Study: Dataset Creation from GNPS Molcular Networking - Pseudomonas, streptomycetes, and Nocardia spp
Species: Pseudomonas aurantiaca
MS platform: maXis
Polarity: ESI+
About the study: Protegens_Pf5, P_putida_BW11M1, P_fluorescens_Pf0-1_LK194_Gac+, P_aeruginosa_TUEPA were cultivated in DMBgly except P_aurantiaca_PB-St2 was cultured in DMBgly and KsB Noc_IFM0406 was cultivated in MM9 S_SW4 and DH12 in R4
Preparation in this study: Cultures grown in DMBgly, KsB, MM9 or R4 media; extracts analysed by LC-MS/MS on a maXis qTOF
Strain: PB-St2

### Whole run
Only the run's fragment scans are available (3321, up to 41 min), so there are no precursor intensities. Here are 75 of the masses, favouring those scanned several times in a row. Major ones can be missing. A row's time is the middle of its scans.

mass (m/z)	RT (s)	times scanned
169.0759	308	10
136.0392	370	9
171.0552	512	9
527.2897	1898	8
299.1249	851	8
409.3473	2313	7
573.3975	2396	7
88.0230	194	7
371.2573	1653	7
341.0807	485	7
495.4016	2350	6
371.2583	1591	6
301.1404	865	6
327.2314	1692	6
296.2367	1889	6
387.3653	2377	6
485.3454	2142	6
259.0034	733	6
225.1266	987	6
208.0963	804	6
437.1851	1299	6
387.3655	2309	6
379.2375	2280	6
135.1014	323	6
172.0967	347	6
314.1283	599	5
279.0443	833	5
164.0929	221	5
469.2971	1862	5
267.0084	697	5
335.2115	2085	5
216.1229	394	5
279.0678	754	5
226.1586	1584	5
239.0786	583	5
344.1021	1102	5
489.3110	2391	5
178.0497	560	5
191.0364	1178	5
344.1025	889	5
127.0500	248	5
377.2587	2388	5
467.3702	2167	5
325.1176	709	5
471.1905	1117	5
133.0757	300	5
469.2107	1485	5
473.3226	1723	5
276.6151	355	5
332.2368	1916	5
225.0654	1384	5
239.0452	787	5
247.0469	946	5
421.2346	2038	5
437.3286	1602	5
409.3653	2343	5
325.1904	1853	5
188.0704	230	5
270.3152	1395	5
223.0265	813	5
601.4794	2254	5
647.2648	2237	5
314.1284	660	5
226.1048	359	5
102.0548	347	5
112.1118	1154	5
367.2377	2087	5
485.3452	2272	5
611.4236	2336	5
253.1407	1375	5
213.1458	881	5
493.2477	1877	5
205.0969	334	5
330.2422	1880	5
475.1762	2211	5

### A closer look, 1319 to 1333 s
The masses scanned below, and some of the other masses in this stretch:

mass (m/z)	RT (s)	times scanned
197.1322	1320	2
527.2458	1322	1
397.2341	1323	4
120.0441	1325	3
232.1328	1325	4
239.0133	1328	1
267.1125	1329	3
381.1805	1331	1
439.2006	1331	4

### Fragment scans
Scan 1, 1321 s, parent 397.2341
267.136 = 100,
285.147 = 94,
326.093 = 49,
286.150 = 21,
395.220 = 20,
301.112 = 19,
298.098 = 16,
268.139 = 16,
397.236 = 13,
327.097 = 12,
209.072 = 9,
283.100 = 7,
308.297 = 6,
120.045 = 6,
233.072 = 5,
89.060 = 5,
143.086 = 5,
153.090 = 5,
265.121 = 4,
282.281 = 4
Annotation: Probably not a sample metabolite as such: calcium adduct ion, CaC16H39NO7+. Estimated probability 0.57.

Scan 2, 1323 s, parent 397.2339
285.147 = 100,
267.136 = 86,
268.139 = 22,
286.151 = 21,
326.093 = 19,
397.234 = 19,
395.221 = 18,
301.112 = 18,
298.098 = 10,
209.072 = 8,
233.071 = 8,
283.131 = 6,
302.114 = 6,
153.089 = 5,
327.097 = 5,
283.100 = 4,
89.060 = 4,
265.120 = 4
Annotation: Probably not a sample metabolite as such: calcium adduct ion, CaC16H39NO7+. Estimated probability 0.57.

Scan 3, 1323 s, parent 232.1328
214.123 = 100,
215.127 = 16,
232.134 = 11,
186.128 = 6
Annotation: Ion C14H18NO2+, likely [M+H]+ of C14H17NO2; structure open. Estimated probability 0.89.
Peak formulas, by exact mass:
186.128: C13H16N+
214.123: C14H16NO+
232.134: precursor

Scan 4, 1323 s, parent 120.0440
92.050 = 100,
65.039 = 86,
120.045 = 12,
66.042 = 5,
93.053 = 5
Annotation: Composition C7H6NO+; not identified further. Estimated probability 1.00.
Peak formulas, by exact mass:
65.039: C5H5+
92.050: C6H6N+
120.045: precursor

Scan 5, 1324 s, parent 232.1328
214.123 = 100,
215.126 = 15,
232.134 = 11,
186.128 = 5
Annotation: Ion C14H18NO2+, likely [M+H]+ of C14H17NO2; structure open. Estimated probability 0.89.
Peak formulas, by exact mass:
186.128: C13H16N+
214.123: C14H16NO+
232.134: precursor

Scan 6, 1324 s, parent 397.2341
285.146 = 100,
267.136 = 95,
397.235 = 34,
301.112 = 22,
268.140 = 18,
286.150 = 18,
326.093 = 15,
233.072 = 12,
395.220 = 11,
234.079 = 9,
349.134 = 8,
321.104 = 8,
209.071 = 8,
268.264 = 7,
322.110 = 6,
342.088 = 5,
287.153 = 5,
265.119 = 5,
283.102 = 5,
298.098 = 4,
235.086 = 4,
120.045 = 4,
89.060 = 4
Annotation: Probably not a sample metabolite as such: calcium adduct ion, CaC16H39NO7+. Estimated probability 0.57.

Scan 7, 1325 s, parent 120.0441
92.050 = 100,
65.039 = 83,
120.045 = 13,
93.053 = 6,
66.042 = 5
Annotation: Composition C7H6NO+; not identified further. Estimated probability 1.00.
Peak formulas, by exact mass:
65.039: C5H5+
92.050: C6H6N+
120.045: precursor

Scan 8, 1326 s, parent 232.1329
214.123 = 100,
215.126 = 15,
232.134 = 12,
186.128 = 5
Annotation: Ion C14H18NO2+, likely [M+H]+ of C14H17NO2; structure open. Estimated probability 0.89.
Peak formulas, by exact mass:
186.128: C13H16N+
214.123: C14H16NO+
232.134: precursor

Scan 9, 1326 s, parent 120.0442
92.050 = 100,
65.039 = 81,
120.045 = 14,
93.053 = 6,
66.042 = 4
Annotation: Composition C7H6NO+; not identified further. Estimated probability 1.00.
Peak formulas, by exact mass:
65.039: C5H5+
92.050: C6H6N+
120.045: precursor

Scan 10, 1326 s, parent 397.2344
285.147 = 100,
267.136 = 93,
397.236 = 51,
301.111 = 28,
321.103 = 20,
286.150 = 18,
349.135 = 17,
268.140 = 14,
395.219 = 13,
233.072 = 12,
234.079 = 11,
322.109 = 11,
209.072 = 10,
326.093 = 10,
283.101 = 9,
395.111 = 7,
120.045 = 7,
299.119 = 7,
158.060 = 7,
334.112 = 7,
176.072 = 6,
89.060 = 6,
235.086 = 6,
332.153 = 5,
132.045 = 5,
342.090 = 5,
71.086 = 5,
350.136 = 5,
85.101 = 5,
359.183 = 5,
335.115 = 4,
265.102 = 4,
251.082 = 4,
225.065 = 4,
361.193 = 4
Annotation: Probably not a sample metabolite as such: calcium adduct ion, CaC16H39NO7+. Estimated probability 0.57.

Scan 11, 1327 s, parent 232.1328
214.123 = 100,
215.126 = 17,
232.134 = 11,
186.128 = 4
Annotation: Ion C14H18NO2+, likely [M+H]+ of C14H17NO2; structure open. Estimated probability 0.89.
Peak formulas, by exact mass:
186.128: C13H16N+
214.123: C14H16NO+
232.134: precursor

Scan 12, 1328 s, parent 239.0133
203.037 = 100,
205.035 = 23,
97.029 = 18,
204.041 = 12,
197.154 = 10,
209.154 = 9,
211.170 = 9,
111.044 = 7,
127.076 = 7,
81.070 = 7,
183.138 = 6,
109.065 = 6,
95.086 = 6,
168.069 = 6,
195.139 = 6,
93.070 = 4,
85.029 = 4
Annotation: Losses from the precursor: HCl to 203.037. No confident formula. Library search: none.

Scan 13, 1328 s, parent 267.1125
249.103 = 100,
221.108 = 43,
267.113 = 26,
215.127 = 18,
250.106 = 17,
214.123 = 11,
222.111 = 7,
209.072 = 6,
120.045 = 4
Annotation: Ion C16H15N2O2+, likely [M+H]+ of C16H14N2O2; structure open. Estimated probability 0.86.
Peak formulas, by exact mass:
120.045: C7H6NO+
209.072: C13H9N2O+
221.108: C15H13N2+
249.103: C16H13N2O+
267.113: precursor

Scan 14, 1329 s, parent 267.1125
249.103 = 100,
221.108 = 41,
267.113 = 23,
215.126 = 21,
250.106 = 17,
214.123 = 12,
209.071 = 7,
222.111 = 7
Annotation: Ion C16H15N2O2+, likely [M+H]+ of C16H14N2O2; structure open. Estimated probability 0.86.
Peak formulas, by exact mass:
209.071: C13H9N2O+
221.108: C15H13N2+
249.103: C16H13N2O+
267.113: precursor

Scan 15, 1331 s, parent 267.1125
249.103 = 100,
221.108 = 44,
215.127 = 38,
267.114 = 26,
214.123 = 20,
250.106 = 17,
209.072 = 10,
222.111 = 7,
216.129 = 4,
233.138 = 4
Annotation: Ion C16H15N2O2+, likely [M+H]+ of C16H14N2O2; structure open. Estimated probability 0.86.
Peak formulas, by exact mass:
209.072: C13H9N2O+
221.108: C15H13N2+
249.103: C16H13N2O+
267.114: precursor

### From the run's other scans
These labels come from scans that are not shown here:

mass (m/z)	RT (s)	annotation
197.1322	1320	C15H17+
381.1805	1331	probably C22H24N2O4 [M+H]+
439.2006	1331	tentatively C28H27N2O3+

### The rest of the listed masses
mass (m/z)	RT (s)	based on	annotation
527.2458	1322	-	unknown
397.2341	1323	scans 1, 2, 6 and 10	probably a calcium adduct ion
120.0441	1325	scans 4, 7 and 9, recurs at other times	C7H6NO+ (perhaps background, or a peak's tail)
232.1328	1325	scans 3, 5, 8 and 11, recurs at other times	probably C14H17NO2 [M+H]+ (perhaps background, or a peak's tail)
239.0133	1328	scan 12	unknown
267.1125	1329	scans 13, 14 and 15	probably C16H14N2O2 [M+H]+